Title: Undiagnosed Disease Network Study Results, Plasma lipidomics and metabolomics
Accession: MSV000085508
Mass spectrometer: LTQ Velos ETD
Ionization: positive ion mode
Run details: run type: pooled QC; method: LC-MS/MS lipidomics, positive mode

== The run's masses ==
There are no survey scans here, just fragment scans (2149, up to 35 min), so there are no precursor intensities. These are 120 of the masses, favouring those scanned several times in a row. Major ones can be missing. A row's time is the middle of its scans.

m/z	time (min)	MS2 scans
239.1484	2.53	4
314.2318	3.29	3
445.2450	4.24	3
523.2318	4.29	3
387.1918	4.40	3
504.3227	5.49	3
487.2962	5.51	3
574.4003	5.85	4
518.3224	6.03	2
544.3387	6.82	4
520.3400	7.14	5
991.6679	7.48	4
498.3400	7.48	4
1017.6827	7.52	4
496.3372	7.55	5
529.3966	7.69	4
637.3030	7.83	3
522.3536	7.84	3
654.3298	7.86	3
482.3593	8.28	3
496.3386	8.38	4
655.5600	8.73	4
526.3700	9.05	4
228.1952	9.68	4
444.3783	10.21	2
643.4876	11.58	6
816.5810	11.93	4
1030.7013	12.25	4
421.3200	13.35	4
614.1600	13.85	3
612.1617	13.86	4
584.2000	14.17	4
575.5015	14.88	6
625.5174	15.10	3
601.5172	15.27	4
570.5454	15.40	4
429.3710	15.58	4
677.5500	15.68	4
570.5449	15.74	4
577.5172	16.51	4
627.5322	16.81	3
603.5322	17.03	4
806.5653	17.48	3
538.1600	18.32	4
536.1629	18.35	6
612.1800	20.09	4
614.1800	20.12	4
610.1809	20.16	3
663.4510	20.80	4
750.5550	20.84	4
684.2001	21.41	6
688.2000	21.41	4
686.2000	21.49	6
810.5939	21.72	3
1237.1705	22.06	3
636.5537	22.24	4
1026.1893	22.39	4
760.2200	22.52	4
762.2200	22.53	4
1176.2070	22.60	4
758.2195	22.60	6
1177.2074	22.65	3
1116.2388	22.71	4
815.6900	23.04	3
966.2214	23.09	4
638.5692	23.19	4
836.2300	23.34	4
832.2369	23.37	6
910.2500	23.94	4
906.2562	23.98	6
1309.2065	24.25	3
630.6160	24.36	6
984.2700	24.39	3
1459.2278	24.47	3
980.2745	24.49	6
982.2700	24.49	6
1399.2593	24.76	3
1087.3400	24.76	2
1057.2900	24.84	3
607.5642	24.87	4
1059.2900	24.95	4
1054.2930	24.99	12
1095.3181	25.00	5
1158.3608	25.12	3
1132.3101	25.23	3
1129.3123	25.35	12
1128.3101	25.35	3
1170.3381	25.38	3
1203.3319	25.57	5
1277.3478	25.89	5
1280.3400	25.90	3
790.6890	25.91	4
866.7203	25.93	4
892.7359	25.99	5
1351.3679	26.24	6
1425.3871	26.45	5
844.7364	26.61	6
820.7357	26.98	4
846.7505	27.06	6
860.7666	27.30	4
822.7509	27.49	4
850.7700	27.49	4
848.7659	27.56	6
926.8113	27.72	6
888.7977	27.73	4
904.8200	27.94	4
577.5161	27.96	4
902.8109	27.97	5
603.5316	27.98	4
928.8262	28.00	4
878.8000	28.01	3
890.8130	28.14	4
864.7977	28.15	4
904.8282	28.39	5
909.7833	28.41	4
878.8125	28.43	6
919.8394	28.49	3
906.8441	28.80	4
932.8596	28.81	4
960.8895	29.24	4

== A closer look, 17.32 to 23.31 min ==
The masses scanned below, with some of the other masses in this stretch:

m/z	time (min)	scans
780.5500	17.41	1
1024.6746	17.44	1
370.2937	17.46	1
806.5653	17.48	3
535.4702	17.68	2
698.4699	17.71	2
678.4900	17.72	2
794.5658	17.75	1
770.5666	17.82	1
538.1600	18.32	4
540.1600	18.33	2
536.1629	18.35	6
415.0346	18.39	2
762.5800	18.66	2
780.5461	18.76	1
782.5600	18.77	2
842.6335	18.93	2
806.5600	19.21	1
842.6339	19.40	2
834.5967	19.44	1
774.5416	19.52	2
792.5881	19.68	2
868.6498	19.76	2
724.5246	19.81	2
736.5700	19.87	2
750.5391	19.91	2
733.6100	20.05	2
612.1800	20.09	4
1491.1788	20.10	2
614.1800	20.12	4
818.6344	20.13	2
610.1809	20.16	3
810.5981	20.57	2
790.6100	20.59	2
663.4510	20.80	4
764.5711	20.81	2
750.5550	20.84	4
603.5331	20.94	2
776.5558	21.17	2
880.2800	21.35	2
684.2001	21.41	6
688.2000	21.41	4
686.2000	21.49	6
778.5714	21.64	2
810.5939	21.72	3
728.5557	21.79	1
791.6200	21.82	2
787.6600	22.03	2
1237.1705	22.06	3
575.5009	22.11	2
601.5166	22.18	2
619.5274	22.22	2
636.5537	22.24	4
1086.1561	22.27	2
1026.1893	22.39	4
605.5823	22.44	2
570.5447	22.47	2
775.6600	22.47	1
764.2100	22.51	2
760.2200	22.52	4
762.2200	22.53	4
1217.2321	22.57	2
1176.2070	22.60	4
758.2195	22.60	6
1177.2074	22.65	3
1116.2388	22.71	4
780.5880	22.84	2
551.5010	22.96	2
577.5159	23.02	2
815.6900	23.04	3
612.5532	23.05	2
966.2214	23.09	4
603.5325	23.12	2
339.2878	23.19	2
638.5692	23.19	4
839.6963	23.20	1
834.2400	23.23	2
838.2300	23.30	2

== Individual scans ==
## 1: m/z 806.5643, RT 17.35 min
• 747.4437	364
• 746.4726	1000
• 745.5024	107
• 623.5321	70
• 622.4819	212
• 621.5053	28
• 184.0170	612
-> Ion formula probably C46H81NO8P+. This scan alone may not settle the call. Much of the strong signal is not assigned to this ion.

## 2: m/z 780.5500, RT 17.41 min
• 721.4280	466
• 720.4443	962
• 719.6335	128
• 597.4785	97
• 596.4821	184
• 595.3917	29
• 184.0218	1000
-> Ion formula probably C44H79NO8P+. Much of the strong signal is not assigned to this ion.

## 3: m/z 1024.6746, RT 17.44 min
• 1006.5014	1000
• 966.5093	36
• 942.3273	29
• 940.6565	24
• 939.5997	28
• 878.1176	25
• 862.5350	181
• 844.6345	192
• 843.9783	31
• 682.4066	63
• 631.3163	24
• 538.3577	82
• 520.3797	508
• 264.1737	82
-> Ion formula probably C52H98NO18+. This scan alone may not settle the call. Much of the strong signal is not assigned to this ion.

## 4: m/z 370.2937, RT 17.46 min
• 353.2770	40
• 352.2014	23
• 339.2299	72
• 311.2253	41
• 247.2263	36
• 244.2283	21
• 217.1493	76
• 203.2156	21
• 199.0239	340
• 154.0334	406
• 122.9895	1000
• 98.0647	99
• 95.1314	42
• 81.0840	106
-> Ion formula probably C21H40NO4+. This scan alone may not settle the call. Much of the strong signal is not assigned to this ion.

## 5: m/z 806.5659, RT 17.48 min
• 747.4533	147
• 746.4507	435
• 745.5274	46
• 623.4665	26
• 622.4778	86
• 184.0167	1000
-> Ion formula probably C46H81NO8P+. This scan alone may not settle the call.

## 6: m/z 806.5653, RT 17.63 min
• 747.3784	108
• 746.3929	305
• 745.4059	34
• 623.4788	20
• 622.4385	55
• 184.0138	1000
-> Ion formula probably C46H81NO8P+. This scan alone may not settle the call.

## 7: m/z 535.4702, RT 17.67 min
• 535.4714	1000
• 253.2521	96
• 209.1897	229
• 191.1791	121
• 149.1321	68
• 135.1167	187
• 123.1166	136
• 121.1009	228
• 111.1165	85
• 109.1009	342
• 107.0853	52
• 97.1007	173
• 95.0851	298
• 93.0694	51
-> Ion formula probably C34H63O4+.
Assigned peaks: 535.4714 C34H63O4+ (precursor); 253.2521 C17H33O+; 209.1897 C14H25O+; 191.1791 C14H23+; 149.1321 C11H17+; 135.1167 C10H15+; 123.1166 C9H15+; 121.1009 C9H13+; 111.1165 C8H15+; 109.1009 C8H13+; 107.0853 C8H11+; 97.1007 C7H13+; 95.0851 C7H11+; 93.0694 C7H9+

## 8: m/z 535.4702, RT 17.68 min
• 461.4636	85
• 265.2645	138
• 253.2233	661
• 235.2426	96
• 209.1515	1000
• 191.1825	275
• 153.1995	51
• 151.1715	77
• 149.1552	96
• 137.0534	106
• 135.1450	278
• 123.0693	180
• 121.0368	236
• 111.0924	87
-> The ion is C34H63O4+. This scan alone may not settle the call.

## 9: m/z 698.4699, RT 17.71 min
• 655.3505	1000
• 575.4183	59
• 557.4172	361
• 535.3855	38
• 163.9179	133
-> The ion is C36H70NNaO8P+. This scan alone may not settle the call. Much of the strong signal is not assigned to this ion.

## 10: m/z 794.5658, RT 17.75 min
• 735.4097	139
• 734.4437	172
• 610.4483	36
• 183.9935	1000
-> Ion formula probably C45H81NO8P+. This scan alone may not settle the call.

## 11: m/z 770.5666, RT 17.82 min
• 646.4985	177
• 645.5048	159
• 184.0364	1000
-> Ion formula probably C43H81NO8P+.
Assigned peaks: 184.0364 C4H11NO5P+

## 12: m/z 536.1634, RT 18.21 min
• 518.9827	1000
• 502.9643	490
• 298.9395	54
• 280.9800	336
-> Reads as siloxane background ion. This scan alone may not settle the call.

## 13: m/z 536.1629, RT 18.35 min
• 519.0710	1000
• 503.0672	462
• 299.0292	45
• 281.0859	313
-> Reads as siloxane background ion. This scan alone may not settle the call.

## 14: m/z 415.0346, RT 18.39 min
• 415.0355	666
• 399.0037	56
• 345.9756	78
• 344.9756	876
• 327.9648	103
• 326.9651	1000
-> Reads as inorganic or metal-containing ion.

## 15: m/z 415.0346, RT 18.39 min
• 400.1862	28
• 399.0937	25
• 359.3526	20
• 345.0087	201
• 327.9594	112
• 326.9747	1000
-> Reads as inorganic or metal-containing ion. This scan alone may not settle the call.

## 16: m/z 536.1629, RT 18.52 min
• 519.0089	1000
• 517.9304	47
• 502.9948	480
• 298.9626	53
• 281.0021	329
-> Reads as siloxane background ion. This scan alone may not settle the call.

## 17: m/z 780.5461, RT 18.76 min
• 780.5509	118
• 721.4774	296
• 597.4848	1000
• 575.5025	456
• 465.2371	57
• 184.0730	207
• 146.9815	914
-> Ion C42H80NNaO8P+, likely [M+Na]+ of C42H80NO8P; structure open. Class: Glycerophospholipids.
Assigned peaks: 780.5509 C42H80NNaO8P+ (precursor); 721.4774 C39H71NaO8P+ (C3H9N lost); 465.2371 C23H39NaO6P+; 146.9815 C2H5NaO4P+

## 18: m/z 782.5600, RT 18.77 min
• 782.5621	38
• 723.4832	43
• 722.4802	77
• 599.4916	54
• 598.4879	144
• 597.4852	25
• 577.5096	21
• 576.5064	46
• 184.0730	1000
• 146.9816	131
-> Ion formula probably C42H82NNaO8P+. Class: Glycerophospholipids.
Assigned peaks: 782.5621 C42H82NNaO8P+ (precursor); 146.9816 C2H5NaO4P+

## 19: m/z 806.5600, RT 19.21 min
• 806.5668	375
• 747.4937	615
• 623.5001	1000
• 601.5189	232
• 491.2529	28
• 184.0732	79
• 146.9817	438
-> Probably PC 36:3, C44H82NO8P, as [M+Na]+.
Assigned peaks: 806.5668 C44H82NNaO8P+ (precursor); 747.4937 C41H73NaO8P+ (C3H9N lost); 146.9817 C2H5NaO4P+

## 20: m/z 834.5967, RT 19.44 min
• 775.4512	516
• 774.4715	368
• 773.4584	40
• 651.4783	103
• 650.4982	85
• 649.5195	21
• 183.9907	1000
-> Ion formula probably C48H85NO8P+. This scan alone may not settle the call.
Assigned peaks: 183.9907 C7H5O4P+•

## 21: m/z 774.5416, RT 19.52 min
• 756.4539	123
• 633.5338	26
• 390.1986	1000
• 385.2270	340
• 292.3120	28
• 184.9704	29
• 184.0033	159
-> The ion is C45H77NO7P+. Class: Glycerophospholipids. This scan alone may not settle the call.

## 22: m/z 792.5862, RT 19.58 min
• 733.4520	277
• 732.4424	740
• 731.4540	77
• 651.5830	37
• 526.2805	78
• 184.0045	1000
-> Ion formula probably C46H83NO7P+. This scan alone may not settle the call. Much of the strong signal is not assigned to this ion.

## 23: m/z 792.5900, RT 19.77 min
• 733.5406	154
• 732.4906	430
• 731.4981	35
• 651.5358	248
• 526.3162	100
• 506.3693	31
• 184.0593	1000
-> Ion formula probably C46H83NO7P+. This scan alone may not settle the call.
Assigned peaks: 733.5406 C43H76NO6P+•; 651.5358 C43H71O4+; 184.0593 C8H10NO4+

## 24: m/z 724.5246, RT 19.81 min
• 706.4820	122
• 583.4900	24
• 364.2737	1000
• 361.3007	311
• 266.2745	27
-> Ion formula probably C41H75NO7P+.

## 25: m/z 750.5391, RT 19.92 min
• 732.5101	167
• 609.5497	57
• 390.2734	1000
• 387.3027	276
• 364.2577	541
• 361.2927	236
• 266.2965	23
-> Ion formula probably C43H77NO7P+. Class: Glycerophospholipids.
Assigned peaks: 732.5101 C43H73O7P+•; 390.2734 C24H38O4+•

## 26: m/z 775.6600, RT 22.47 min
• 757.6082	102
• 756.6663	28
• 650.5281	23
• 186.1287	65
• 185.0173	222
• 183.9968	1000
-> Ion formula probably C44H90N2O6P+. The selected precursor is its M+2 isotope peak.

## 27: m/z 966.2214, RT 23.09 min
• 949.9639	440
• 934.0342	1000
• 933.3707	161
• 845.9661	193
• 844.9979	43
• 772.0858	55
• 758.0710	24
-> Reads as siloxane background ion. This scan alone may not settle the call.

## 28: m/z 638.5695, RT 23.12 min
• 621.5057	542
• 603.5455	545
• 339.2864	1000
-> Ion formula probably C39H76NO5+. Much of the strong signal is not assigned to this ion.

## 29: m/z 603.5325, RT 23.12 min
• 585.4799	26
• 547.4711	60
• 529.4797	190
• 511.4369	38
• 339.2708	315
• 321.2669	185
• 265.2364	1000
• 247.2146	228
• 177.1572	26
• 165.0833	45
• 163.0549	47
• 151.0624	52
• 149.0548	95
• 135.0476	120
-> Ion formula probably C39H71O4+. This scan alone may not settle the call. Much of the strong signal is not assigned to this ion.

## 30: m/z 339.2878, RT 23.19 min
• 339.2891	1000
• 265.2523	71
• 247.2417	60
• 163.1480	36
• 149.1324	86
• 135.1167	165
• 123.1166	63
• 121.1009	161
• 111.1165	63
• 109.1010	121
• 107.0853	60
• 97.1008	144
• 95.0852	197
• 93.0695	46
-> Ion C21H39O3+, likely [M+H-H2O]+ of C21H40O4; structure open.
Assigned peaks: 339.2891 C21H39O3+ (precursor); 265.2523 C18H33O+ (C3H6O2 lost); 247.2417 C18H31+ (C3H8O3 lost); 163.1480 C12H19+ (C9H20O3 lost); 149.1324 C11H17+ (C10H22O3 lost); 135.1167 C10H15+; 123.1166 C9H15+; 121.1009 C9H13+; 111.1165 C8H15+; 109.1010 C8H13+; 107.0853 C8H11+; 97.1008 C7H13+; 95.0852 C7H11+; 93.0695 C7H9+

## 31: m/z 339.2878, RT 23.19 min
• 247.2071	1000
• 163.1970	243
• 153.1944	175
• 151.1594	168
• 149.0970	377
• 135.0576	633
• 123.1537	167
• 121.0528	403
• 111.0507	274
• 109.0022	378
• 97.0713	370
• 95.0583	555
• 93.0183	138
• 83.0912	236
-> The ion is C21H39O3+. This scan alone may not settle the call. Much of the strong signal is not assigned to this ion.

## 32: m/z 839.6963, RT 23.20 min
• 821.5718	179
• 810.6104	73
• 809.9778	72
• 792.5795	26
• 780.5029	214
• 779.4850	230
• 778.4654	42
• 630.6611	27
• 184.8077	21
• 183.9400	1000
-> Ion formula probably C49H96N2O6P+. This scan alone may not settle the call. Much of the strong signal is not assigned to this ion.

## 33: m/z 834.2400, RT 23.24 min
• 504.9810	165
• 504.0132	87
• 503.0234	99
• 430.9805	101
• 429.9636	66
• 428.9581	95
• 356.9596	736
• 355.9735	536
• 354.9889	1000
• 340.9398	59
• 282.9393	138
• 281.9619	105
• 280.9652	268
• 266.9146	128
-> Reads as siloxane background ion. This scan alone may not settle the call.

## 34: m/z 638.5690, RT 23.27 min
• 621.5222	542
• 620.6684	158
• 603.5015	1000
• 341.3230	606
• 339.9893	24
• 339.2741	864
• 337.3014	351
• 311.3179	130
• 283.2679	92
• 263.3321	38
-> The ion is C39H76NO5+. This scan alone may not settle the call. Much of the strong signal is not assigned to this ion.

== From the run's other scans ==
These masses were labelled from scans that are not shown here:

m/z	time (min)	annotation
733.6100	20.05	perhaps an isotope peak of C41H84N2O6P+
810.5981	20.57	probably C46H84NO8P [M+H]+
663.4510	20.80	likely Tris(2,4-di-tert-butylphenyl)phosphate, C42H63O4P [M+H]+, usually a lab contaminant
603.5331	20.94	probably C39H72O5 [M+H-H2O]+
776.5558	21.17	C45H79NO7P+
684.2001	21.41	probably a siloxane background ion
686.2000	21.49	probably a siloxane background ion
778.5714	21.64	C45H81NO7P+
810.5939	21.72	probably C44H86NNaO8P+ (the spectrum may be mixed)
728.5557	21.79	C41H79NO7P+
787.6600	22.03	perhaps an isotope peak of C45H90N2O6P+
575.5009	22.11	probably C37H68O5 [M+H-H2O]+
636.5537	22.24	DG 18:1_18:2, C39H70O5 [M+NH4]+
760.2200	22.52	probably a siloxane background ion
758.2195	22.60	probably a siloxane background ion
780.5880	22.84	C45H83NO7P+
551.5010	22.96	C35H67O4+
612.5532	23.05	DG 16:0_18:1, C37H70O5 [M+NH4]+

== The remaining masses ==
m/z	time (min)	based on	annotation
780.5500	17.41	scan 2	tentatively C44H79NO8P+ (the spectrum may be mixed)
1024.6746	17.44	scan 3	tentatively C52H98NO18+ (the spectrum may be mixed)
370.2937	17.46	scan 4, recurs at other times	tentatively C21H40NO4+ (the spectrum may be mixed) (perhaps background, or a peak's tail)
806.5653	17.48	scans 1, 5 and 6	tentatively C46H81NO8P+ (the spectrum may be mixed)
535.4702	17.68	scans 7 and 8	tentatively C34H63O4+
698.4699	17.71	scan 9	probably C36H70NNaO8P+ (the spectrum may be mixed)
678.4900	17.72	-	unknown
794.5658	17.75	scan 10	tentatively C45H81NO8P+
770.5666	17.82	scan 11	tentatively C43H81NO8P+
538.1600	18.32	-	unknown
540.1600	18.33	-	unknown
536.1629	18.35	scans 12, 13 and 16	probably a siloxane background ion
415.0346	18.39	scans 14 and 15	probably an inorganic or metal-containing ion
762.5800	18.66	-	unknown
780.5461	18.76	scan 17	probably C42H80NO8P [M+Na]+
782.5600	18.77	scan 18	tentatively C42H82NNaO8P+
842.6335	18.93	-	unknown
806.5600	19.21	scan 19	likely PC 36:3, C44H82NO8P [M+Na]+
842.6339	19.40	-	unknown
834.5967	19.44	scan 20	tentatively C48H85NO8P+
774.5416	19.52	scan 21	probably C45H77NO7P+
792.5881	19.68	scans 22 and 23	tentatively C46H83NO7P+ (the spectrum may be mixed)
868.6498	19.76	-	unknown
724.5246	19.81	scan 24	tentatively C41H75NO7P+
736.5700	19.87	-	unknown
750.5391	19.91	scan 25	tentatively C43H77NO7P+
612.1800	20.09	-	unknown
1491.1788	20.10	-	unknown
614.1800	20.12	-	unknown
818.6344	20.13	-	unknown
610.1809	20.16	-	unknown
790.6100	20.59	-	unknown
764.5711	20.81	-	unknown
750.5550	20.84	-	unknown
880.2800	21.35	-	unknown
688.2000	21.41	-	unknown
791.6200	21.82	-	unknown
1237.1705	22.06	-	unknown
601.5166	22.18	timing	probably [M+H-H2O]+ of the molecule that gives 636.5537 (DG 18:1_18:2)
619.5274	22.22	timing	probably [M+H]+ of the molecule that gives 636.5537 (DG 18:1_18:2)
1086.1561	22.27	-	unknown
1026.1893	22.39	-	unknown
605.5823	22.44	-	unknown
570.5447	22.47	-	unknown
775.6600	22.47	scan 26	perhaps an isotope peak of C44H90N2O6P+
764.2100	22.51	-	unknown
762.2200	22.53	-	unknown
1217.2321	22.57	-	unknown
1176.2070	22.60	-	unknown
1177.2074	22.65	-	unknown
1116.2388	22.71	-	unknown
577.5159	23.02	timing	probably [M+H-H2O]+ of the molecule that gives 612.5532 (DG 16:0_18:1)
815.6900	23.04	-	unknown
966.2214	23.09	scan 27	probably a siloxane background ion
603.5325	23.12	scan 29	tentatively C39H71O4+ (the spectrum may be mixed)
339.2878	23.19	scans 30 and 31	probably C21H40O4 [M+H-H2O]+
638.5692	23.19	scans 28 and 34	tentatively C39H76NO5+ (the spectrum may be mixed)
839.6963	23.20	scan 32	tentatively C49H96N2O6P+ (the spectrum may be mixed)
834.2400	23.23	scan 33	probably a siloxane background ion
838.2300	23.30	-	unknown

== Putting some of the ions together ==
- At 22.24 min, 3 masses probably come from one molecule, DG 18:1_18:2 (C39H70O5): 636.5537 [M+NH4]+, 619.5274 [M+H]+ and 601.5166 [M+H-H2O]+.
- At 23.05 min, 2 masses probably come from one molecule, DG 16:0_18:1 (C37H70O5): 612.5532 [M+NH4]+ and 577.5159 [M+H-H2O]+.